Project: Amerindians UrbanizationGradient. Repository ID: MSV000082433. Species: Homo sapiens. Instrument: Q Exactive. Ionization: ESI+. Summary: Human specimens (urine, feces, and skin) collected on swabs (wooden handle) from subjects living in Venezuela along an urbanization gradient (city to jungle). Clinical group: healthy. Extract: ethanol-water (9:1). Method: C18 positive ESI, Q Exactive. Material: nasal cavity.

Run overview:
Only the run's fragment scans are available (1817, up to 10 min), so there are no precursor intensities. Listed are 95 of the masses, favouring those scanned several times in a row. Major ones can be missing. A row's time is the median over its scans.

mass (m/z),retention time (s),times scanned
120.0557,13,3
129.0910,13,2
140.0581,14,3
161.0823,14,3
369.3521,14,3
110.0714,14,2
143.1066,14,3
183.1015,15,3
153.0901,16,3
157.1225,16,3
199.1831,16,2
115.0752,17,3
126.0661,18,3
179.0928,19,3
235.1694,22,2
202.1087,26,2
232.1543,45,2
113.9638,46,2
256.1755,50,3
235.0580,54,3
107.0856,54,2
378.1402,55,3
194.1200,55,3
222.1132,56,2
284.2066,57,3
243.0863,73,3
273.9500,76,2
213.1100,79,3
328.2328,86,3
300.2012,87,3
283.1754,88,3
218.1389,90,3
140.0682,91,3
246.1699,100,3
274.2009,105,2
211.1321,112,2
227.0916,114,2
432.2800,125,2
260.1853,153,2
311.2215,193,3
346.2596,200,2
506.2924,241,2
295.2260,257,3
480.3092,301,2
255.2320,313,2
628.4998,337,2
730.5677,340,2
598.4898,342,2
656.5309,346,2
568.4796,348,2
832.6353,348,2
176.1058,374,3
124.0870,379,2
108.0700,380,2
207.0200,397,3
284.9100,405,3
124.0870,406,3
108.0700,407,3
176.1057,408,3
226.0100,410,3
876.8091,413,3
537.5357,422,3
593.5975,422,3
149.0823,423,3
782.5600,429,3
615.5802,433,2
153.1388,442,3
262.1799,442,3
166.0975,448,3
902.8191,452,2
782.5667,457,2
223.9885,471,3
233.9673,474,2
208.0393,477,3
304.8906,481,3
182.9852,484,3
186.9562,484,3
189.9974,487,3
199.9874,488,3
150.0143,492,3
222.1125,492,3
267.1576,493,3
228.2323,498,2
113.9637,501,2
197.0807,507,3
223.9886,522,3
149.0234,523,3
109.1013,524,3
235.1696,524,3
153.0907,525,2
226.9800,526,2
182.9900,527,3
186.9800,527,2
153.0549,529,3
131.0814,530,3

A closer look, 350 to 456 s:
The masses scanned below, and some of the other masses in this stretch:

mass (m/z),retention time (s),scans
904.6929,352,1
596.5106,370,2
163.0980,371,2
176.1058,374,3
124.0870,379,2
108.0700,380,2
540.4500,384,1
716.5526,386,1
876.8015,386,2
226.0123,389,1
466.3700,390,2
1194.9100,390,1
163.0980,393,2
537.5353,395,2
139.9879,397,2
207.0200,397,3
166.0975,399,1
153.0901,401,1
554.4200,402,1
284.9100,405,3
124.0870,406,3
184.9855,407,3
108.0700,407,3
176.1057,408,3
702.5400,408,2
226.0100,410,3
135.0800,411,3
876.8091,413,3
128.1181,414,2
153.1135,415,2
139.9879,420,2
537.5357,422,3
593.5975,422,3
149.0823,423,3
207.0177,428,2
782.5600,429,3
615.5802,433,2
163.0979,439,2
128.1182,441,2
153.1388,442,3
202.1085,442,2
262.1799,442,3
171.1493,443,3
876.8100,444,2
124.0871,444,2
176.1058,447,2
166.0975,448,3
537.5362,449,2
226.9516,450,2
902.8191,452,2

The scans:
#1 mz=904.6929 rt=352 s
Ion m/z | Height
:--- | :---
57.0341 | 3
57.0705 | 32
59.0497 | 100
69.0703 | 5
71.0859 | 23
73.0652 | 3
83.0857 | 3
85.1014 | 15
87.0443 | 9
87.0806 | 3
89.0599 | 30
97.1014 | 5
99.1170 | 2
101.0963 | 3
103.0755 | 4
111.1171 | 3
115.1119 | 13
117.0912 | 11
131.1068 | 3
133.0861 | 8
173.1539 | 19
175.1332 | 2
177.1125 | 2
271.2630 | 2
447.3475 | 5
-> C46H98NO15+; most likely C46H94O15 as [M+NH4]+. No structure assigned.
Annotated peaks:
  57.0705 C4H9+
  59.0497 C3H7O+
  69.0703 C5H9+
  71.0859 C5H11+
  85.1014 C6H13+
  87.0443 C4H7O2+
  89.0599 C4H9O2+
  97.1014 C7H13+
  115.1119 C7H15O+
  117.0912 C6H13O2+
  133.0861 C6H13O3+
  173.1539 C10H21O2+
  447.3475 C28H47O4+

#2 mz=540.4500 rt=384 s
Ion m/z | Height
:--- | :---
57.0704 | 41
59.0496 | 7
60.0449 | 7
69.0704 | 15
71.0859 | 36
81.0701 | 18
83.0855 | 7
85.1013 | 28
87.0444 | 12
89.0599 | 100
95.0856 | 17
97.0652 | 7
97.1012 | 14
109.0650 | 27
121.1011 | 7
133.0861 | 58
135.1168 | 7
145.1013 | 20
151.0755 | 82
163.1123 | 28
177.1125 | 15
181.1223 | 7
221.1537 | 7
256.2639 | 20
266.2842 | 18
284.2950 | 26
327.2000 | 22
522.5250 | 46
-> Tentative composition C28H62NO8+. This scan alone may not settle the call.
Annotated peaks:
  57.0704 C4H9+
  59.0496 C3H7O+
  69.0704 C5H9+
  71.0859 C5H11+
  81.0701 C6H9+
  83.0855 C6H11+
  85.1013 C6H13+
  87.0444 C4H7O2+
  95.0856 C7H11+
  97.0652 C6H9O+
  97.1012 C7H13+
  109.0650 C7H9O+
  121.1011 C9H13+
  135.1168 C10H15+
  145.1013 C11H13+
  151.0755 C9H11O2+
  163.1123 C11H15O+
  181.1223 C11H17O2+
  221.1537 C14H21O2+
  256.2639 C16H34NO+
  266.2842 C18H36N+
  284.2950 C18H38NO+
  327.2000 C14H31O8+

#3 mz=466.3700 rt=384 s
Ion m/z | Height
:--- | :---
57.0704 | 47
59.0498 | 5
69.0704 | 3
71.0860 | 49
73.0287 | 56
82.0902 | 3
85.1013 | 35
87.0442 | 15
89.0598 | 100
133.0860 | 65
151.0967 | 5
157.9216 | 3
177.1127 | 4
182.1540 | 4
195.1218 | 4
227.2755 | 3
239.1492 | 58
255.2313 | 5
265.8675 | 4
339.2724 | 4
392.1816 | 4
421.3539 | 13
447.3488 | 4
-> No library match. Formula: undetermined. Fragments with one fitting formula: 89.0598 C4H9O2+, 87.0442 C4H7O2+, 85.1013 C6H13+, 73.0287 C3H5O2+, 71.0860 C5H11+, 57.0704 C4H9+. Commonly read as 89.0598 (polyethylene glycol unit), though other structures fit.

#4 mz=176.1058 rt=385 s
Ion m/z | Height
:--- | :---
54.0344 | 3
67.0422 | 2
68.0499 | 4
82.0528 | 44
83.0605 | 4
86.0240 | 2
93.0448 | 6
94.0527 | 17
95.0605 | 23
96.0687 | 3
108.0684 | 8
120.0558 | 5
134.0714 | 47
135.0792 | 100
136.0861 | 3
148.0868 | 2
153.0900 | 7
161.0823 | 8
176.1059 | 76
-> Tentative composition C11H14NO+. This spectrum alone may not be enough to confirm it.

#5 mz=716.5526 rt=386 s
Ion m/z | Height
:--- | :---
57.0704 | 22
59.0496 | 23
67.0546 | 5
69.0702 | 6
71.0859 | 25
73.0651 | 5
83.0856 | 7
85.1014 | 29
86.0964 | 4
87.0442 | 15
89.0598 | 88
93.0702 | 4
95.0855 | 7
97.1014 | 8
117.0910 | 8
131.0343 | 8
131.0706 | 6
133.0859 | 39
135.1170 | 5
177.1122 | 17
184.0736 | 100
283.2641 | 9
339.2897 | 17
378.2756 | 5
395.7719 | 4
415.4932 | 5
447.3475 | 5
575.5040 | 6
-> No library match. Formula: undetermined. Fragments with one fitting formula: 135.1170 C10H15+, 131.0706 C6H11O3+, 97.1014 C7H13+, 95.0855 C7H11+, 89.0598 C4H9O2+, 87.0442 C4H7O2+, 85.1014 C6H13+, 83.0856 C6H11+, 71.0859 C5H11+, 69.0702 C5H9+, 67.0546 C5H7+, 59.0496 C3H7O+, 57.0704 C4H9+. Commonly read as 89.0598 (polyethylene glycol unit), though other structures fit.

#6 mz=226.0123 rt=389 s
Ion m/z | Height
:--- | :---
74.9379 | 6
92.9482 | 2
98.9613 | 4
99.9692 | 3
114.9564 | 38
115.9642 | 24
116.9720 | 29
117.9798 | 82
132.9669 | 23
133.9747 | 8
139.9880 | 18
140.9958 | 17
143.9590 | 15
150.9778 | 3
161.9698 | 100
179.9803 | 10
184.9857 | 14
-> Likely inorganic or metal-containing ion.

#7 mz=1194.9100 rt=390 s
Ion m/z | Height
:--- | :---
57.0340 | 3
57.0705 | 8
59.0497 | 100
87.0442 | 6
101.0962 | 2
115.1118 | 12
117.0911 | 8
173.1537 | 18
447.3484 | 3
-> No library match. Formula: undetermined. Fragments with one fitting formula: 87.0442 C4H7O2+, 59.0497 C3H7O+, 57.0705 C4H9+.

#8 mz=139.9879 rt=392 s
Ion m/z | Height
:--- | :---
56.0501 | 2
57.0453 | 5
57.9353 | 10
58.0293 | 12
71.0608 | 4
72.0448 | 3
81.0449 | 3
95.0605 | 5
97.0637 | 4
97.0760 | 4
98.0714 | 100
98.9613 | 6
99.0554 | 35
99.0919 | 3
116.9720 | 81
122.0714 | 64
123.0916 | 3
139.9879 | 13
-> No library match. Formula: undetermined.

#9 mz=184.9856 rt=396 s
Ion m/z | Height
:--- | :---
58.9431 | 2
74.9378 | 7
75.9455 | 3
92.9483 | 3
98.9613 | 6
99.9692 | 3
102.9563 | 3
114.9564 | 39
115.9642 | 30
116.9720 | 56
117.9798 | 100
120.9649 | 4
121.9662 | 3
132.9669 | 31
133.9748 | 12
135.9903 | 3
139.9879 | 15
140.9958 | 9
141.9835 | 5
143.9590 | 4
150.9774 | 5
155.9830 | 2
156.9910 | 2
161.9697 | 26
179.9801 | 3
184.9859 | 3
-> Likely inorganic or metal-containing ion.

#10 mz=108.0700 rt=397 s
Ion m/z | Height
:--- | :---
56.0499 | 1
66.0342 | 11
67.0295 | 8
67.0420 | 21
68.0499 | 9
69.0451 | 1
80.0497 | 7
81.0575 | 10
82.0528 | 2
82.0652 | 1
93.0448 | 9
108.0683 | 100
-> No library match. Formula: undetermined. Fragments with one fitting formula: 93.0448 C5H5N2+, 80.0497 C5H6N+, 68.0499 C4H6N+, 67.0295 C3H3N2+, 66.0342 C4H4N+.

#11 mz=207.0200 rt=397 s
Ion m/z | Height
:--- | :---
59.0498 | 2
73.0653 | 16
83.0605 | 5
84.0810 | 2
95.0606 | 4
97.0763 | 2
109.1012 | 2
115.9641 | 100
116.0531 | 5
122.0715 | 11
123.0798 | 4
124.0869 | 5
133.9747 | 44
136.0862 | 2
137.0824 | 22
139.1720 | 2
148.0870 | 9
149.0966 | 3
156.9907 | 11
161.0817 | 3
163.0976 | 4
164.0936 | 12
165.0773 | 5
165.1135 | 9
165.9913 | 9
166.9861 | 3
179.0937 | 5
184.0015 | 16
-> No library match. Formula: undetermined.

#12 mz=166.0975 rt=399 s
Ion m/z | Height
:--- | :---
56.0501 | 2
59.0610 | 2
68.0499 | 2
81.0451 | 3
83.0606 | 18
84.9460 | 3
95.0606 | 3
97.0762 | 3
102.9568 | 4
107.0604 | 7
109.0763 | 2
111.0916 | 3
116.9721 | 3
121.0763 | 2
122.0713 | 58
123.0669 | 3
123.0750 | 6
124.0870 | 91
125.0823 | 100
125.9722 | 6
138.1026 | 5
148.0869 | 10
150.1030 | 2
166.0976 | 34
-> C8H12N3O+; most likely C8H11N3O as [M+H]+. No structure assigned.
Annotated peaks:
  83.0606 C4H7N2+ (loss of C4H5NO)
  107.0604 C6H7N2+ (loss of C2H5NO)
  122.0713 C6H8N3+ (loss of C2H4O)
  124.0870 C6H10N3+ (loss of C2H2O)
  138.1026 C7H12N3+ (loss of CO)
  148.0869 C8H10N3+ (loss of H2O)
  166.0976 C8H12N3O+ (precursor)
Chance of each structure for C8H11N3O [M+H]+:
  N-(2,5-dimethylpyrimidin-4-yl)acetamide, CC(=O)Nc1nc(C)ncc1C (in silico) (0.09)
  CC(=O)Nc1cnc(C)nc1C (in silico) (0.04)
  CC(=O)Nc1nc(C)cnc1C (in silico) (0.04)
  other (0.83)

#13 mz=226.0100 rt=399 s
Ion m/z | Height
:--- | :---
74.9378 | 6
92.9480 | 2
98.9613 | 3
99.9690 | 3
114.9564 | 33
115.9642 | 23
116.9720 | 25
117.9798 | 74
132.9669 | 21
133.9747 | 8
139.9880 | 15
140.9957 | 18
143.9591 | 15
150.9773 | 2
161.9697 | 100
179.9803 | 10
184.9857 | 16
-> Likely inorganic or metal-containing ion.

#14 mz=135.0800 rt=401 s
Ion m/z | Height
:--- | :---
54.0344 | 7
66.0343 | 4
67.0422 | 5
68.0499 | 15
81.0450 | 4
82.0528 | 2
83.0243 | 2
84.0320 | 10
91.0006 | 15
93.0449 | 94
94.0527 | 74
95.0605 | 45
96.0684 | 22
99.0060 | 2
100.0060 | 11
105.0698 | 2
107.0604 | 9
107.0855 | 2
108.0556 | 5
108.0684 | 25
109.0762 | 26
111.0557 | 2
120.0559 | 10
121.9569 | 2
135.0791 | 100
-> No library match. Formula: undetermined. Losses from the precursor: HCN to 108.0684. Fragments with one fitting formula: 107.0604 C6H7N2+, 95.0605 C5H7N2+, 93.0449 C5H5N2+, 68.0499 C4H6N+.

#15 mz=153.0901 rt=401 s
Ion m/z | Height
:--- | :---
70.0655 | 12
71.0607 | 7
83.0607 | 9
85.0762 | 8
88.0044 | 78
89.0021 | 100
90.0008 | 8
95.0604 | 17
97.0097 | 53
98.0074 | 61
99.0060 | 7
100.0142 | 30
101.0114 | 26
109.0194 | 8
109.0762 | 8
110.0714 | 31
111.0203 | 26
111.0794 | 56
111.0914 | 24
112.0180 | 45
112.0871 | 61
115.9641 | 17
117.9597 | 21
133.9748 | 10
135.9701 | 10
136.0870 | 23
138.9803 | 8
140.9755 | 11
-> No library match. Formula: undetermined. Losses from the precursor: C2H2O to 111.0794. Fragments with one fitting formula: 111.0914 C6H11N2+, 109.0762 C6H9N2+, 95.0604 C5H7N2+, 85.0762 C4H9N2+, 83.0607 C4H7N2+.

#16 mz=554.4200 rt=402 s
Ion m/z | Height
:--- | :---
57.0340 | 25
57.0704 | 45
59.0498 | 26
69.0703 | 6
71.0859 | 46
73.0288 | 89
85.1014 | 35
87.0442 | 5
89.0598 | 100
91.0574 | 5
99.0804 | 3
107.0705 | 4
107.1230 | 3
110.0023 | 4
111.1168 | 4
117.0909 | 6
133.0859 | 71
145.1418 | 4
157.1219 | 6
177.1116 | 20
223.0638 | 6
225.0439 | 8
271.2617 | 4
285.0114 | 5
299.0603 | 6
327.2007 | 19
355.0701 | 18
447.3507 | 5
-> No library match. Formula: undetermined. Fragments with one fitting formula: 89.0598 C4H9O2+, 87.0442 C4H7O2+, 85.1014 C6H13+, 73.0288 C3H5O2+, 71.0859 C5H11+, 69.0703 C5H9+, 59.0498 C3H7O+, 57.0704 C4H9+, 57.0340 C3H5O+. Commonly read as 89.0598 (polyethylene glycol unit), though other structures fit.

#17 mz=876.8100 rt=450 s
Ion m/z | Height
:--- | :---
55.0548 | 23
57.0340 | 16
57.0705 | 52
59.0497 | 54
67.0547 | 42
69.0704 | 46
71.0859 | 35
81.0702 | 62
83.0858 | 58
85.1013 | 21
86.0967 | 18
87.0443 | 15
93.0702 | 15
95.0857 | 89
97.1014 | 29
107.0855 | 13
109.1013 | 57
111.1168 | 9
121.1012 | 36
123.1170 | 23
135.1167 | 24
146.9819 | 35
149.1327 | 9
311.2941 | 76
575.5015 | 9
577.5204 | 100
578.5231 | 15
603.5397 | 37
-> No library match. Formula: undetermined. Fragments with one fitting formula: 149.1327 C11H17+, 135.1167 C10H15+, 123.1170 C9H15+, 121.1012 C9H13+, 111.1168 C8H15+, 109.1013 C8H13+, 107.0855 C8H11+, 97.1014 C7H13+, 95.0857 C7H11+, 93.0702 C7H9+, 87.0443 C4H7O2+, 86.0967 C5H12N+, 85.1013 C6H13+, 83.0858 C6H11+, 81.0702 C6H9+, 71.0859 C5H11+, 69.0704 C5H9+, 67.0547 C5H7+, 59.0497 C3H7O+, 57.0705 C4H9+, 57.0340 C3H5O+, 55.0548 C4H7+. Commonly read as 86.0967 (leucine or isoleucine immonium), though other structures fit.

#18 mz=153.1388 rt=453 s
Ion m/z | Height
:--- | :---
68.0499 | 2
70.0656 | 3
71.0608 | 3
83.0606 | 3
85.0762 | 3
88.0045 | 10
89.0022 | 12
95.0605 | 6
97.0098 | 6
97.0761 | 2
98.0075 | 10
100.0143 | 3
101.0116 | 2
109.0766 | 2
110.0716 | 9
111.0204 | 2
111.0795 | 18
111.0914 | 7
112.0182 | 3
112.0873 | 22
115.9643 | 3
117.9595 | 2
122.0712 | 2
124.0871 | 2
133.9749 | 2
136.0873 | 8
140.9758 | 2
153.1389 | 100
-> The ion is C9H17N2+. This scan alone may not settle the call.

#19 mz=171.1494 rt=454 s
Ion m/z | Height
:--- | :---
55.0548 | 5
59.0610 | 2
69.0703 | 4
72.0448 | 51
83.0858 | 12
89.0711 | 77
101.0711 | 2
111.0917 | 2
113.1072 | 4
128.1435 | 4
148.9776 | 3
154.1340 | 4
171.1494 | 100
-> C9H19N2O+; most likely C9H18N2O as [M+H]+. No structure assigned.
Annotated peaks:
  55.0548 C4H7+ (loss of C5H12N2O)
  69.0703 C5H9+ (loss of C4H10N2O)
  72.0448 C3H6NO+ (loss of C6H13N)
  83.0858 C6H11+ (loss of C3H8N2O)
  89.0711 C3H9N2O+ (loss of C6H10)
  113.1072 C6H13N2+ (loss of C3H6O)
  128.1435 C8H18N+ (loss of HNCO)
  171.1494 C9H19N2O+ (precursor)
Chance of each structure for C9H18N2O [M+H]+:
  3-Cyclohexyl-1,1-dimethylurea, CN(C)C(=O)NC1CCCCC1 (0.28)
  other (0.72)

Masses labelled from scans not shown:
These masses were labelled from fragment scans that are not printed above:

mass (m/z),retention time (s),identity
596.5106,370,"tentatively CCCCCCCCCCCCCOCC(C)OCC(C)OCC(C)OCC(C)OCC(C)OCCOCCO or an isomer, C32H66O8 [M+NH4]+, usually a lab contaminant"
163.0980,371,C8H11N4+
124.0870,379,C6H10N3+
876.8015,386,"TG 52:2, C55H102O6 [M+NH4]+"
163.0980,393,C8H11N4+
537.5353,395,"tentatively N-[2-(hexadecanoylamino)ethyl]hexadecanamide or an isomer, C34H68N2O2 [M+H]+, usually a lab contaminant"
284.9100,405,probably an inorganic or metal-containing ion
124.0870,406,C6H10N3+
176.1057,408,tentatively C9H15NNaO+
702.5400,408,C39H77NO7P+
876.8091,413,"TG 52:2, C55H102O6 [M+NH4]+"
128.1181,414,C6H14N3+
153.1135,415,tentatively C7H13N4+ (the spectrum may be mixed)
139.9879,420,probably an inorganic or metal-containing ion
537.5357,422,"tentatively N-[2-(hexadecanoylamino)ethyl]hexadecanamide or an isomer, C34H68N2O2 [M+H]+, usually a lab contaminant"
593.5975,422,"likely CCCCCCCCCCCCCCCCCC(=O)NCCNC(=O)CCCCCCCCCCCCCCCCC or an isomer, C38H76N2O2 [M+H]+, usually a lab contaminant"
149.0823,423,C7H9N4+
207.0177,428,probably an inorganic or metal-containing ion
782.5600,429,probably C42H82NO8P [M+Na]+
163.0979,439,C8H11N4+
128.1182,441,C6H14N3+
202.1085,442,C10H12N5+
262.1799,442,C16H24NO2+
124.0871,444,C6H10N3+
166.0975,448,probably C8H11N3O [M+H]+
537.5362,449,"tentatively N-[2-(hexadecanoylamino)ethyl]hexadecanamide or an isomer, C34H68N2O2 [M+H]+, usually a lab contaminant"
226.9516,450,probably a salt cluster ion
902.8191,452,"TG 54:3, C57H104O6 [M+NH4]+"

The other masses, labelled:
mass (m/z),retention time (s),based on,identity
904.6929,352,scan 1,probably C46H94O15 [M+NH4]+
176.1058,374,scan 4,tentatively C11H14NO+
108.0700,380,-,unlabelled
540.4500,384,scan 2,tentatively C28H62NO8+
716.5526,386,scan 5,unlabelled
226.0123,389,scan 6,probably an inorganic or metal-containing ion
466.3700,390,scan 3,unlabelled
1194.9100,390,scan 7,unlabelled
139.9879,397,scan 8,unlabelled
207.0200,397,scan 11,unlabelled
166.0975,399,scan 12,probably C8H11N3O [M+H]+
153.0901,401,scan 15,unlabelled
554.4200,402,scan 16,unlabelled
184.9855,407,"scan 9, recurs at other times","probably an inorganic or metal-containing ion (perhaps background, or a peak's tail)"
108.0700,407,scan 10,unlabelled
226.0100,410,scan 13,probably an inorganic or metal-containing ion
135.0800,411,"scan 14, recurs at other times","unlabelled (perhaps background, or a peak's tail)"
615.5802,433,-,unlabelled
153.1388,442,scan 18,probably C9H17N2+
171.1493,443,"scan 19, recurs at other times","probably C9H18N2O [M+H]+ (perhaps background, or a peak's tail)"
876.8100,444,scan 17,unlabelled
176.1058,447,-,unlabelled